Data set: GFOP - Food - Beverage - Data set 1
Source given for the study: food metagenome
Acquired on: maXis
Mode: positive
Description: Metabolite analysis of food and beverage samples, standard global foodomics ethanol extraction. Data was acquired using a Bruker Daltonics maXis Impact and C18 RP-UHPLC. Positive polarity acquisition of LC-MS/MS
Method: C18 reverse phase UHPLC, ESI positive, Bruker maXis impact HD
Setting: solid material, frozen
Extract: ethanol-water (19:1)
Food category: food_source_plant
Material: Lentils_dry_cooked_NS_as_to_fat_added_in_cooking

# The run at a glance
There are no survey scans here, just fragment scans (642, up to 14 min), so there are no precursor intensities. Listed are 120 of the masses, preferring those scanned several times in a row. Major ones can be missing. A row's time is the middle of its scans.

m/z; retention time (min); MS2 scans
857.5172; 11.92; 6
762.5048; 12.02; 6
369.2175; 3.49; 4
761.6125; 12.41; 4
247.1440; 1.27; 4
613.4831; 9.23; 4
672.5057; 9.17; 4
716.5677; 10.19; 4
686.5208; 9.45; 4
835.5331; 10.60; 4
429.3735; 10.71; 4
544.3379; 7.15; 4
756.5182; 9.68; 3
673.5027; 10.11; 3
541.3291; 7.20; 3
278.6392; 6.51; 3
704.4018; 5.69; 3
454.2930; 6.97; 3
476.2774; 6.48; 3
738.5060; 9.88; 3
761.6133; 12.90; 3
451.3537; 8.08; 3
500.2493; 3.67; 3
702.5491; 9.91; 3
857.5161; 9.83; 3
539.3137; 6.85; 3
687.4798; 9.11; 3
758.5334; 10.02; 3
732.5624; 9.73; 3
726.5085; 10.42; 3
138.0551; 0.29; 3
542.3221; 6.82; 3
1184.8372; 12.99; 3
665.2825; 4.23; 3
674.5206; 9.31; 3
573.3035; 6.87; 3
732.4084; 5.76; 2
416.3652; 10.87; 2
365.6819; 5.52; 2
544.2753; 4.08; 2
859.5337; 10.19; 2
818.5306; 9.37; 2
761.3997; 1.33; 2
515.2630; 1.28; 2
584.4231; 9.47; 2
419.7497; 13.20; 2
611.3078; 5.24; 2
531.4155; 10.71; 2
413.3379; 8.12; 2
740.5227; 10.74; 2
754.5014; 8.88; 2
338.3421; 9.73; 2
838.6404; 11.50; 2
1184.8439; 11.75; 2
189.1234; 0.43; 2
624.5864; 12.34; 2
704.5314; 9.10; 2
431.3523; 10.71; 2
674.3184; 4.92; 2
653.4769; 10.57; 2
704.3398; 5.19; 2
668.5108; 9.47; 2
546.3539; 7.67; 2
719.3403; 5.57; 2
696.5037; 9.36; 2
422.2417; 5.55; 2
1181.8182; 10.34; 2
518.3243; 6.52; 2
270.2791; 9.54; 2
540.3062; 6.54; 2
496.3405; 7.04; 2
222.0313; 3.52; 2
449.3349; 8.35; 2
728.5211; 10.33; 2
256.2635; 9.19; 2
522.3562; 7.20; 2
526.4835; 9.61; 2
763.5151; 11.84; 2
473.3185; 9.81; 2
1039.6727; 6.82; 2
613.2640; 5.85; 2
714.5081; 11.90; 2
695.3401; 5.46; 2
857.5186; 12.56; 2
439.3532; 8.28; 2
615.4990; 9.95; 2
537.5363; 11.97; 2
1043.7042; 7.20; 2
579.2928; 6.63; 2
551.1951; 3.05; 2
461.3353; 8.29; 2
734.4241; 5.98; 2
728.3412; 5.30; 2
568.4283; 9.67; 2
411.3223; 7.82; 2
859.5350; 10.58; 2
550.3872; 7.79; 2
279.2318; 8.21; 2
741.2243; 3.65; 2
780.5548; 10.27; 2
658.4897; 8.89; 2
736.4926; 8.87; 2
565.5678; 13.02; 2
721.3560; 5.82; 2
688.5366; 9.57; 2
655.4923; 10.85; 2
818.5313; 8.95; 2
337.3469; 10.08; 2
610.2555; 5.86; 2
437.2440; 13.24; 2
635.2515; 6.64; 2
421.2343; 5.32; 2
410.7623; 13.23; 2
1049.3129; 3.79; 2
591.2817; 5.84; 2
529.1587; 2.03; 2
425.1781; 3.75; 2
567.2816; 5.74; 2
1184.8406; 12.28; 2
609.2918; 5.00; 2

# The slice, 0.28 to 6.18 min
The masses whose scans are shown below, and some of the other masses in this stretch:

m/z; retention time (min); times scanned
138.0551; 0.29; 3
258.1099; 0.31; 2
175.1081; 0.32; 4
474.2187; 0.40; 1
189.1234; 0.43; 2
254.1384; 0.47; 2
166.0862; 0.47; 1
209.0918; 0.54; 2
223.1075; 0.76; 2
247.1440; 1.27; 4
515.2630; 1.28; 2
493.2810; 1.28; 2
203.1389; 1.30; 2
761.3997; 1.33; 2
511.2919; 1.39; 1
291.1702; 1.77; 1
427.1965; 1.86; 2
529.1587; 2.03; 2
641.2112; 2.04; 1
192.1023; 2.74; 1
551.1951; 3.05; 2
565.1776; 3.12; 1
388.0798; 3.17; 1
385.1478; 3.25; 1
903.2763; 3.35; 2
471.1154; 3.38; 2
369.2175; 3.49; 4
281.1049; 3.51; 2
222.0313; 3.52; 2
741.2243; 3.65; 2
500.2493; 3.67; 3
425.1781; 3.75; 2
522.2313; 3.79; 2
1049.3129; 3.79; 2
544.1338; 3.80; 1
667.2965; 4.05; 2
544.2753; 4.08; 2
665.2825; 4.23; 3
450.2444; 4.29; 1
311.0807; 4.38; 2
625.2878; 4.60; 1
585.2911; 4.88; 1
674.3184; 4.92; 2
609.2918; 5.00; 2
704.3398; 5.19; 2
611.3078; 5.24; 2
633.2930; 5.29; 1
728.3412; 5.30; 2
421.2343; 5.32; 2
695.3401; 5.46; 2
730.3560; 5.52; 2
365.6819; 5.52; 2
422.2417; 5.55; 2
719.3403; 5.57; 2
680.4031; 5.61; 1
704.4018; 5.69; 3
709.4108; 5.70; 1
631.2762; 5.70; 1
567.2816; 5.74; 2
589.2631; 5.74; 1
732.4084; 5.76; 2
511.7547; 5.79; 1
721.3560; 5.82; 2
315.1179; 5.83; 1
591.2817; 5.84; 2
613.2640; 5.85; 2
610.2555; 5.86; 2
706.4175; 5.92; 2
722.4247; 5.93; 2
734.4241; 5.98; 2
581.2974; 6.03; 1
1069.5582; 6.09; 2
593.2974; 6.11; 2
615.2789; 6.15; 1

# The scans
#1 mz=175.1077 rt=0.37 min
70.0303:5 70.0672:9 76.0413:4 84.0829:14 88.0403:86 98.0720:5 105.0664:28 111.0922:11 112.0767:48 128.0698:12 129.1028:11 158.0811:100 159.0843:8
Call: Ion C7H15N2O3+, likely [M+H]+ of C7H14N2O3; structure open. Class: Carboxylic acids and derivatives.
Peaks:
- 158.0811 C7H12NO3+ (loss of NH3)
- 129.1028 C6H13N2O+ (loss of CH2O2)
- 112.0767 C6H10NO+ (loss of CH5NO2)
- 111.0922 C6H11N2+ (loss of CH2O2 + H2O)
- 105.0664 C3H9N2O2+ (loss of C4H6O)
- 88.0403 C3H6NO2+ (loss of C4H9NO)
Structure candidates for C7H14N2O3 [M+H]+, most likely first:
- 2-amino-3-(butanoylamino)propanoic acid, CCCC(=O)NCC(N)C(=O)O, p=0.21
- CCCC(=O)NC(CN)C(=O)O (in silico), p=0.07
- not listed, p=0.72

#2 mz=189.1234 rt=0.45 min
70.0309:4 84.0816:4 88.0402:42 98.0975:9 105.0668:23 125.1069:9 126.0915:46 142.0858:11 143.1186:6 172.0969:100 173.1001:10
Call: Composition C8H17N2O3+; not identified further. Class: Carboxylic acids and derivatives.
Peaks:
- 172.0969 C8H14NO3+ (loss of NH3)
- 143.1186 C7H15N2O+ (loss of CH2O2)
- 126.0915 C7H12NO+ (loss of CH5NO2)
- 105.0668 C3H9N2O2+ (loss of C5H8O)
- 98.0975 C6H12N+ (loss of C2H5NO3)
- 88.0402 C3H6NO2+
- 84.0816 C5H10N+

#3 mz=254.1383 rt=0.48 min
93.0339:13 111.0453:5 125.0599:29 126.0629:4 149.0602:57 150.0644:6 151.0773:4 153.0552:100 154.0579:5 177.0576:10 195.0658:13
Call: Composition C13H20NO4+; not identified further.
Peaks:
- 195.0658 C10H11O4+ (loss of C3H9N)
- 153.0552 C8H9O3+
- 149.0602 C9H9O2+
- 125.0599 C7H9O2+
- 111.0453 C6H7O2+
- 93.0339 C6H5O+

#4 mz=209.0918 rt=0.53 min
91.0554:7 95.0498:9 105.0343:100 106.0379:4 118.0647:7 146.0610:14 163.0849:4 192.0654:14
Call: Ion C10H13N2O3+, likely [M+H]+ of C10H12N2O3; structure open.
Peaks:
- 192.0654 C10H10NO3+ (loss of NH3)
- 146.0610 C9H8NO+ (loss of CH5NO2)
- 118.0647 C8H8N+ (loss of C2H5NO3)
- 105.0343 C7H5O+
- 95.0498 C6H7O+
- 91.0554 C7H7+
Structure candidates for C10H12N2O3 [M+H]+, most likely first:
- 3-amino-2-benzamidopropanoic acid, NCC(NC(=O)c1ccccc1)C(=O)O, p=0.22
- 3-(Benzoylamino)-Alanine, NC(CNC(=O)c1ccccc1)C(=O)O, p=0.05
- not listed, p=0.73

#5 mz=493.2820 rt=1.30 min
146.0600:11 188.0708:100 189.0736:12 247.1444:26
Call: Composition C28H37N4O4+; not identified further.
Peaks:
- 247.1444 C14H19N2O2+
- 188.0708 C11H10NO2+
- 146.0600 C9H8NO+

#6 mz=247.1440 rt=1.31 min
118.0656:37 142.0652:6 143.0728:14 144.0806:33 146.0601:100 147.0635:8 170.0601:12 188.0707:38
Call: Composition C14H19N2O2+; not identified further. Class: Carboxylic acids and derivatives.
Peaks:
- 188.0707 C11H10NO2+ (loss of C3H9N)
- 170.0601 C11H8NO+
- 146.0601 C9H8NO+
- 144.0806 C10H10N+
- 143.0728 C10H9N+•
- 142.0652 C10H8N+
- 118.0656 C8H8N+

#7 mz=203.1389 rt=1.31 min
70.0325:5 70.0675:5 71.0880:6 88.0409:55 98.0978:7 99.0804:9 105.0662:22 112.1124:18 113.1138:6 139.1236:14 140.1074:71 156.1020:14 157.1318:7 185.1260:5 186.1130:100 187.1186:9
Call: Ion C9H19N2O3+, likely [M+H]+ of C9H18N2O3; structure open.
Peaks:
- 186.1130 C9H16NO3+ (loss of NH3)
- 156.1020 C8H14NO2+ (loss of CH5NO)
- 140.1074 C8H14NO+ (loss of CH5NO2)
- 139.1236 C8H15N2+ (loss of CH2O2 + H2O)
- 112.1124 C7H14N+ (loss of C2H5NO3)
- 105.0662 C3H9N2O2+ (loss of C6H10O)
- 99.0804 C6H11O+
- 98.0978 C6H12N+
Structure candidates for C9H18N2O3 [M+H]+, most likely first:
- CCCCCC(=O)NC(CN)C(=O)O (in silico), p=0.10
- 2-amino-3-(hexanoylamino)propanoic acid, CCCCCC(=O)NCC(N)C(=O)O, p=0.05
- not listed, p=0.85

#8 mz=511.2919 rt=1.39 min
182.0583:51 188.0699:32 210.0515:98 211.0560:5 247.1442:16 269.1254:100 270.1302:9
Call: Best ion formula, uncertain: C28H39N4O5+. Another ion of the same compound would help confirm this.
Peaks:
- 269.1254 C11H17N4O4+
- 247.1442 C14H19N2O2+
- 210.0515 C8H8N3O4+
- 188.0699 C9H8N4O+•
- 182.0583 C9H10O4+•

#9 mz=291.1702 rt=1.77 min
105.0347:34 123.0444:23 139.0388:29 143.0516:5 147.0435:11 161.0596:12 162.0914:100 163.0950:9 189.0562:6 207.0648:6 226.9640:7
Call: Best ion formula, uncertain: C16H23N2O3+.
Peaks:
- 189.0562 C11H9O3+
- 162.0914 C10H12NO+
- 161.0596 C10H9O2+
- 139.0388 C7H7O3+
- 123.0444 C7H7O2+
- 105.0347 C7H5O+

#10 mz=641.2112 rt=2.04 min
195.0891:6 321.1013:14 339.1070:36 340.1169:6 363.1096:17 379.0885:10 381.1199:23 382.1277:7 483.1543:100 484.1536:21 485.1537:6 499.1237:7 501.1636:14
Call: Ranked ion formulas (unconfirmed): C33H34N2NaO10+ 0.24.

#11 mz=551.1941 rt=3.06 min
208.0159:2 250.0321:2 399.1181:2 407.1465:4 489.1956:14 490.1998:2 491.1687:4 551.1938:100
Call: Ion C21H36NaO15+, likely [M+Na]+ of C21H36O15; structure open.
Peaks:
- 551.1938 precursor
- 489.1956 C20H34NaO12+ (loss of CH2O3)
- 250.0321 C8H10O9+•

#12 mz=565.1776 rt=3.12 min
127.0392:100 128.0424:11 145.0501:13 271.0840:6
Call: Composition C23H33O16+; not identified further.
Peaks:
- 145.0501 C6H9O4+
- 127.0392 C6H7O3+

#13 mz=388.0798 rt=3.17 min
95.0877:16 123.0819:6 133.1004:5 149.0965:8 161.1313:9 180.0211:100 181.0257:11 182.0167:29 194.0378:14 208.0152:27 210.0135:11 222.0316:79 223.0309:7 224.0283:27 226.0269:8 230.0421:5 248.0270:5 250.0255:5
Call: Ion C16H19ClNO8+, likely [M+H]+ of C16H18ClNO8; structure open.
Peaks:
- 226.0269 C10H9ClNO3+
- 223.0309 C15H8Cl+
- 222.0316 C11H9ClNO2+
- 194.0378 C10H9ClNO+
- 180.0211 C9H7ClNO+
- 149.0965 C10H13O+
- 123.0819 C8H11O+

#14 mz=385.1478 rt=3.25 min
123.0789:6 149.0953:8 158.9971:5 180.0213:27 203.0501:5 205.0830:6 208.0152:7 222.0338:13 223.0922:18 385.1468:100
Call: Not annotated.

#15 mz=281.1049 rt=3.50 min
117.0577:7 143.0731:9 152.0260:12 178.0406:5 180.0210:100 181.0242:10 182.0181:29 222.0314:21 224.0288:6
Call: Composition C14H18ClN2O2+; not identified further. Class: Carboxylic acids and derivatives.
Peaks:
- 180.0210 C9H7ClNO+
- 152.0260 C8H7ClN+

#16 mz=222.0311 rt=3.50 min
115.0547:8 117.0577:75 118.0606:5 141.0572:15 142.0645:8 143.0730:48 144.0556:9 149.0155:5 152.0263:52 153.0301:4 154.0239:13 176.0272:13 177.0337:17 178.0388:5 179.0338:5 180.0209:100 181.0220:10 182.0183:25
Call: Best ion formula, uncertain: C11H9ClNO2+. The call may need more than this one scan.
Peaks:
- 180.0209 C9H7ClNO+ (loss of C2H2O)
- 176.0272 C10H7ClN+ (loss of CH2O2)
- 152.0263 C8H7ClN+ (loss of C3H2O2)
- 149.0155 C9H6Cl+ (loss of C2H3NO2)
- 143.0730 C10H9N+•
- 141.0572 C10H7N+•
- 117.0577 C8H7N+•
- 115.0547 C9H7+

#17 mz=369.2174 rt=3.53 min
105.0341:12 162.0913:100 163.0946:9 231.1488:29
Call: Ion C22H29N2O3+, likely [M+H]+ of C22H28N2O3; structure open.
Peaks:
- 162.0913 C10H12NO+
- 105.0341 C7H5O+

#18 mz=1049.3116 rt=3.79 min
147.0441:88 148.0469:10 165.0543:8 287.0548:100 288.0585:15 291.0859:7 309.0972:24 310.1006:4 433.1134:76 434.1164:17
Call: Composition C48H57O26+; not identified further.
Peaks:
- 433.1134 C21H21O10+
- 309.0972 C15H17O7+
- 147.0441 C9H7O2+

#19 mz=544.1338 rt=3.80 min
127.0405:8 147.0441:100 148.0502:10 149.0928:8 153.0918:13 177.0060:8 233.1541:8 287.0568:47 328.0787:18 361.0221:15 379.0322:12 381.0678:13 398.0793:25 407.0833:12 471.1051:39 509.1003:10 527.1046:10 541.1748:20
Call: Ranked ion formulas (unconfirmed): C17H24F2N5O13+ 0.56; C14H25F3N5O14+ 0.44. The first would be C17H23F2N5O13 as [M+H]+. Assuming C17H24F2N5O13+: fragment formulas: 509.1003 C17H19F2N4O12+, 153.0918 C9H13O2+, 149.0928 C5H13N2O3+, 147.0441 C9H7O2+.

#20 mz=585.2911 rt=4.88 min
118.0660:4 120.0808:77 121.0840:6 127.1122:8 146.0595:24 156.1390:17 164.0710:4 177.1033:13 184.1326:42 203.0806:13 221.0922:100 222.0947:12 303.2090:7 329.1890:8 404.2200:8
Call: Low-mass fragments fit 156.1390 C9H18NO+, 127.1122 C8H15O+, 120.0808 C8H10N+. Often a marker: 120.0808 (phenylalanine immonium); isomers are possible.

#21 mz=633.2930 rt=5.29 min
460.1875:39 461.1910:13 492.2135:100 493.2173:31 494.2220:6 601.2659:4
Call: Ion C34H41N4O8+, likely [M+H]+ of C34H40N4O8; structure open. A better scan would help confirm this.
Peaks:
- 601.2659 C33H37N4O7+ (loss of CH4O)
- 492.2135 C27H30N3O6+
- 460.1875 C26H26N3O5+
Structure candidates for C34H40N4O8 [M+H]+, most likely first:
- C=CC1=C(C)C(Cc2[nH]c(C3c4[nH]c(CC5NC(=O)C(C)=C5CCO)c(C)c4C(=O)C3C(=O)OC)c(CCC(=O)O)c2C)NC1=O, p=0.31
- not listed, p=0.69

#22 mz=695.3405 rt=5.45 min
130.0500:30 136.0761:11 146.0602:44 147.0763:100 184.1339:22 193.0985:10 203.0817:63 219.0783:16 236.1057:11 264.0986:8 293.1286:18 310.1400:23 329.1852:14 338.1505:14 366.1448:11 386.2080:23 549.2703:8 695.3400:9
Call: Low-mass fragments fit 147.0763 C5H11N2O3+, 130.0500 C5H8NO3+.

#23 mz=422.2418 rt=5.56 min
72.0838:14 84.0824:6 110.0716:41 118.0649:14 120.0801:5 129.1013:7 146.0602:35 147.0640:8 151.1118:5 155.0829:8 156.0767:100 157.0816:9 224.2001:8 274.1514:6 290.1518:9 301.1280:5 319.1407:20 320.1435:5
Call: Low-mass fragments fit 156.0767 C6H10N3O2+, 118.0649 C8H8N+, 110.0716 C5H8N3+. Often a marker: 110.0716 (histidine immonium); isomers are possible.

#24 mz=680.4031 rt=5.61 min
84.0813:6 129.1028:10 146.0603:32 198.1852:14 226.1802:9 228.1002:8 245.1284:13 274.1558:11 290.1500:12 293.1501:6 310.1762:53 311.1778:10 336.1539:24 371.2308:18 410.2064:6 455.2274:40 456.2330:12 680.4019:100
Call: Low-mass fragments fit 129.1028 C6H13N2O+, 84.0813 C5H10N+.

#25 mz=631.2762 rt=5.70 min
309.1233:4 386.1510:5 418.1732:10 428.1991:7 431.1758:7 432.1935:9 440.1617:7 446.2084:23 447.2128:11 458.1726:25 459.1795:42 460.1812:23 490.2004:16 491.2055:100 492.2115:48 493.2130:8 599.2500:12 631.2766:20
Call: Unassigned.

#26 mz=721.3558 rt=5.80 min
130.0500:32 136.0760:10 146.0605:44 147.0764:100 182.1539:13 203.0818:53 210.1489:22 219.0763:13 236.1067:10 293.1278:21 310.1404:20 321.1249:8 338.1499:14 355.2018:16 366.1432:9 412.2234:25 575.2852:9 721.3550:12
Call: Low-mass fragments fit 147.0764 C5H11N2O3+, 130.0500 C5H8NO3+.

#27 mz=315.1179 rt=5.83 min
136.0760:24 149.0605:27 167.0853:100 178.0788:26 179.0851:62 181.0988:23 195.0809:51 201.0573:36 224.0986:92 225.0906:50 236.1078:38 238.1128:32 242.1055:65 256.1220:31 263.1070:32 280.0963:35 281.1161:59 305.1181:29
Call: Likely calcium adduct ion: CaC13H25NO3S+.

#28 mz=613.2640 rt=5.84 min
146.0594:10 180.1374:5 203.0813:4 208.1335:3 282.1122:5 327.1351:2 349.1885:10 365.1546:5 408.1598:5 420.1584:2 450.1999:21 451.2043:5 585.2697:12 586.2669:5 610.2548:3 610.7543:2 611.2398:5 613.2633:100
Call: Losses from the precursor: CO to 585.2697.

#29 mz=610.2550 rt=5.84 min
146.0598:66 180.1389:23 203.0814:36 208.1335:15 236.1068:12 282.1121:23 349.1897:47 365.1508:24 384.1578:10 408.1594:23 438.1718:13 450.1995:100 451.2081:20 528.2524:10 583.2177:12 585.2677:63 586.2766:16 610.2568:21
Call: Not annotated.

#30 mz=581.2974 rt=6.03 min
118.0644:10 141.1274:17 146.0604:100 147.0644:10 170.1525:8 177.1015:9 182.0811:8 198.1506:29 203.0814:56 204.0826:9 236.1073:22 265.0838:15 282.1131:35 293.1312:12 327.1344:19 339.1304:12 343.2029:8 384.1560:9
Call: Best ion formula, uncertain: C31H41N4O7+.
Peaks:
- 384.1560 C20H22N3O5+
- 343.2029 C20H27N2O3+
- 339.1304 C14H19N4O6+
- 327.1344 C18H19N2O4+
- 282.1131 C17H16NO3+
- 265.0838 C12H13N2O5+
- 236.1073 C16H14NO+
- 203.0814 C11H11N2O2+
- 198.1506 C11H20NO2+
- 182.0811 C9H12NO3+
- 146.0604 C9H8NO+
- 141.1274 C9H17O+

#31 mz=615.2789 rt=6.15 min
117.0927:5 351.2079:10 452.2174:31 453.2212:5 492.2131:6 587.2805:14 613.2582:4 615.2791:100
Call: Best ion formula, uncertain: C32H40N4NaO7+.
Peaks:
- 615.2791 precursor
- 452.2174 C23H31N3NaO5+
- 351.2079 C22H27N2O2+

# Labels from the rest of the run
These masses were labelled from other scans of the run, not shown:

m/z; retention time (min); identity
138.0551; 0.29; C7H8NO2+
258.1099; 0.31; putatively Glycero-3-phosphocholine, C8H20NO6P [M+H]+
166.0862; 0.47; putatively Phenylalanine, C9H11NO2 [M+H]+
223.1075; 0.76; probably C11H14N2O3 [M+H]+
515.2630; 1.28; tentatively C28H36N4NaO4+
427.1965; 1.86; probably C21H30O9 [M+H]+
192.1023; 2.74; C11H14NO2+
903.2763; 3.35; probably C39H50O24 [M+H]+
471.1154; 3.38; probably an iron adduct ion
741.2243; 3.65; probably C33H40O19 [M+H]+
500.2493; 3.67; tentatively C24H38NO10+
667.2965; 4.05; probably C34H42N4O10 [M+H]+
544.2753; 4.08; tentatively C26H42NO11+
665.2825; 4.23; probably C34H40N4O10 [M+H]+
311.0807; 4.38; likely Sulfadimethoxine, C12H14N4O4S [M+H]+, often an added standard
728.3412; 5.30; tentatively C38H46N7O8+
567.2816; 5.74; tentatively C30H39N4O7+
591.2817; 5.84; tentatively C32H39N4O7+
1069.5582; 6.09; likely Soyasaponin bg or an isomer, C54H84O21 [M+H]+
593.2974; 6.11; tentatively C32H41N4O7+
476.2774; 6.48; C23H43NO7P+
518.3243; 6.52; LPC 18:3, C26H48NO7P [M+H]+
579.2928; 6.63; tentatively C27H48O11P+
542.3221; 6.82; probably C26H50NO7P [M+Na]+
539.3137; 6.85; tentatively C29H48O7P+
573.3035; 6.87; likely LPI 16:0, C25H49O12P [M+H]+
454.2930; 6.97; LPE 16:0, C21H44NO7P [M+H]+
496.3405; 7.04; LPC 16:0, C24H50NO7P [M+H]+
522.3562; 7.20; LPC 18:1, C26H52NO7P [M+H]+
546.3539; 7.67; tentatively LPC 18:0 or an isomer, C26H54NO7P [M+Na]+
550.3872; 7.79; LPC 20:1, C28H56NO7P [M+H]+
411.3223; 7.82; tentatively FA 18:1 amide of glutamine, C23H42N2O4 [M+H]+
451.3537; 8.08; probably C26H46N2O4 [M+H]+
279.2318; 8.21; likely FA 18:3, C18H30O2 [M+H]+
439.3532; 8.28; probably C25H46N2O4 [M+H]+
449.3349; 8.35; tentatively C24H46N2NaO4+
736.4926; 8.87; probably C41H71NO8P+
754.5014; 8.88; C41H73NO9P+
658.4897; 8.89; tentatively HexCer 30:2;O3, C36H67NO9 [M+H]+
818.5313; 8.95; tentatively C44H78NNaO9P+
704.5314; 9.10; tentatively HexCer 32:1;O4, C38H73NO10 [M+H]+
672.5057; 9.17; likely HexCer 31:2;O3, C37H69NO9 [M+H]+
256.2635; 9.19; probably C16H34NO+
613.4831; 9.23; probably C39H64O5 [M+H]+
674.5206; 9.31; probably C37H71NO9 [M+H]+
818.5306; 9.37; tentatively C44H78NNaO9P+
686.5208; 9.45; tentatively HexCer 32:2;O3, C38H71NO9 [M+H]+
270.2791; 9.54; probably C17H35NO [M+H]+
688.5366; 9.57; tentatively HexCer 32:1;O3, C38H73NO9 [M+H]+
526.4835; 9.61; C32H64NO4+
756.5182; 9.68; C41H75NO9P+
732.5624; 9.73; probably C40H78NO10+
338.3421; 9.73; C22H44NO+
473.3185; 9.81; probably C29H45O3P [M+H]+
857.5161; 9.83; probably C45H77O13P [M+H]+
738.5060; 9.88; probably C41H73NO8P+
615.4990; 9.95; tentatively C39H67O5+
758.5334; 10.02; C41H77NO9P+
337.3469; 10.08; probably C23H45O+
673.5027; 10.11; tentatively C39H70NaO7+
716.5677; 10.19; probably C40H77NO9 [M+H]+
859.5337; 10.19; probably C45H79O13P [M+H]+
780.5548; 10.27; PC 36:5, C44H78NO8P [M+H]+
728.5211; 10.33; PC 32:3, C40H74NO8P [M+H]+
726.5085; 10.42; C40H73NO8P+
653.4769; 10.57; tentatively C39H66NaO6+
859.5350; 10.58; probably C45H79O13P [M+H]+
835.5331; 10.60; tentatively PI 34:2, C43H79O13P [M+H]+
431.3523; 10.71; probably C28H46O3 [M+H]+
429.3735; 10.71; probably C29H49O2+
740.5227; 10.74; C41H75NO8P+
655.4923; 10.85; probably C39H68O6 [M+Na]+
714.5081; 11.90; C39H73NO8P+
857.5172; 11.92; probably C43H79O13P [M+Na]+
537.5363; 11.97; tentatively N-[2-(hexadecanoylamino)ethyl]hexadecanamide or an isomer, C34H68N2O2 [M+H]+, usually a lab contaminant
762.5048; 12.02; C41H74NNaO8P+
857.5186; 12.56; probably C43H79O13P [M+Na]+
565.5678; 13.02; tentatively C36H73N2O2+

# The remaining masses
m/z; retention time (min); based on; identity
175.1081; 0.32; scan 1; probably C7H14N2O3 [M+H]+
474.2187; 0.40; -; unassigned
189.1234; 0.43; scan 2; C8H17N2O3+
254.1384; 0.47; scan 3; C13H20NO4+
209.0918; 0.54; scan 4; probably C10H12N2O3 [M+H]+
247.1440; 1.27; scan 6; C14H19N2O2+
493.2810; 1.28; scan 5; C28H37N4O4+
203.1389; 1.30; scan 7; probably C9H18N2O3 [M+H]+
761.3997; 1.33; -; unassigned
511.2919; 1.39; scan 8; tentatively C28H39N4O5+
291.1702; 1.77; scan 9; tentatively C16H23N2O3+
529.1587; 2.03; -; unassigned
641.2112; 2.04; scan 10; unassigned
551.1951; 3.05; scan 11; probably C21H36O15 [M+Na]+
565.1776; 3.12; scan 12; C23H33O16+
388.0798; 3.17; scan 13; probably C16H18ClNO8 [M+H]+
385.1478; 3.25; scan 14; unassigned
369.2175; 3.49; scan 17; probably C22H28N2O3 [M+H]+
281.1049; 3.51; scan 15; C14H18ClN2O2+
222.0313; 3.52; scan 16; tentatively C11H9ClNO2+
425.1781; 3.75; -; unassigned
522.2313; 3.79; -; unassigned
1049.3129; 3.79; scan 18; C48H57O26+
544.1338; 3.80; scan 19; unassigned
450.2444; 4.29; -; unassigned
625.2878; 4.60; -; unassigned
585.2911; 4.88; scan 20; unassigned
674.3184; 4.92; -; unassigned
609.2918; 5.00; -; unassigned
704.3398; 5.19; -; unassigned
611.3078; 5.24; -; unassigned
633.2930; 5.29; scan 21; probably C34H40N4O8 [M+H]+
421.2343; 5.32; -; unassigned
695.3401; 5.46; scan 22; unassigned
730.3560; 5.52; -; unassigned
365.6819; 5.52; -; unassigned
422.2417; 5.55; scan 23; unassigned
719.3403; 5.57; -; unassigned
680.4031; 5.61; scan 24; unassigned
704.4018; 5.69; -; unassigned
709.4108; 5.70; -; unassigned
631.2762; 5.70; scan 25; unassigned
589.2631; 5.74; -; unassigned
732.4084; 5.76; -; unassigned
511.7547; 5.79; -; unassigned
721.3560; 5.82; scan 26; unassigned
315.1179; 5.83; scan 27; probably a calcium adduct ion
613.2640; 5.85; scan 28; unassigned
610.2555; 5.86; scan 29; unassigned
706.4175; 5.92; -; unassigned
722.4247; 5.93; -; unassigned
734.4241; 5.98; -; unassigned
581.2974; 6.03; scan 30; tentatively C31H41N4O7+
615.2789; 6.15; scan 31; tentatively C32H40N4NaO7+
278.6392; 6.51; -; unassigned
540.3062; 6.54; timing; probably [M+Na]+ of the molecule that gives 518.3243 (LPC 18:3)
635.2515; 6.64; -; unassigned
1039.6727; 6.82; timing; probably [2M+H]+ of the molecule that gives 542.3221 (C26H50NO7P)
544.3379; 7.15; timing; probably [M+Na]+ of the molecule that gives 522.3562 (LPC 18:1)
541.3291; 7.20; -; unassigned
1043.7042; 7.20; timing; probably [2M+H]+ of the molecule that gives 522.3562 (LPC 18:1)
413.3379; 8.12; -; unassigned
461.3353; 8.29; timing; probably [M+Na]+ of the molecule that gives 439.3532 (C25H46N2O4)
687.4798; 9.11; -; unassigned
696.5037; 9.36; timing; probably [M+Na]+ of the molecule that gives 674.5206 (C37H71NO9)
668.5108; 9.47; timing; probably [M+H-H2O]+ of the molecule that gives 686.5208 (tentatively HexCer 32:2;O3)
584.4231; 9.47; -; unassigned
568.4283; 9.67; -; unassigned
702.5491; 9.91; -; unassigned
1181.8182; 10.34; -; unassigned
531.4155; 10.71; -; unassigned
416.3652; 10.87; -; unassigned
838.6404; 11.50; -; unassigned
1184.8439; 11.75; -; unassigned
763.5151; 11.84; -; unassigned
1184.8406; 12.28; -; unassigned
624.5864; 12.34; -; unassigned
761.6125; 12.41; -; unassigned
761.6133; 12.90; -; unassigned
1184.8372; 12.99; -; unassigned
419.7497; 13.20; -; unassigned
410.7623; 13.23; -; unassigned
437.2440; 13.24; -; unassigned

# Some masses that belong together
- At 6.52 min, 2 masses probably come from one molecule, LPC 18:3 (C26H48NO7P): 518.3243 [M+H]+ and 540.3062 [M+Na]+.
- At 6.82 min, 2 masses probably come from one molecule, C26H50NO7P: 542.3221 [M+Na]+ and 1039.6727 [2M+H]+.
- At 7.20 min, 3 masses probably come from one molecule, LPC 18:1 (C26H52NO7P): 522.3562 [M+H]+, 544.3379 [M+Na]+ and 1043.7042 [2M+H]+.
- At 8.28 min, 2 masses probably come from one molecule, C25H46N2O4: 439.3532 [M+H]+ and 461.3353 [M+Na]+.
- At 9.31 min, 2 masses probably come from one molecule, C37H71NO9: 674.5206 [M+H]+ and 696.5037 [M+Na]+.
- At 9.45 min, 2 masses probably come from one molecule, tentatively HexCer 32:2;O3 (C38H71NO9): 686.5208 [M+H]+ and 668.5108 [M+H-H2O]+.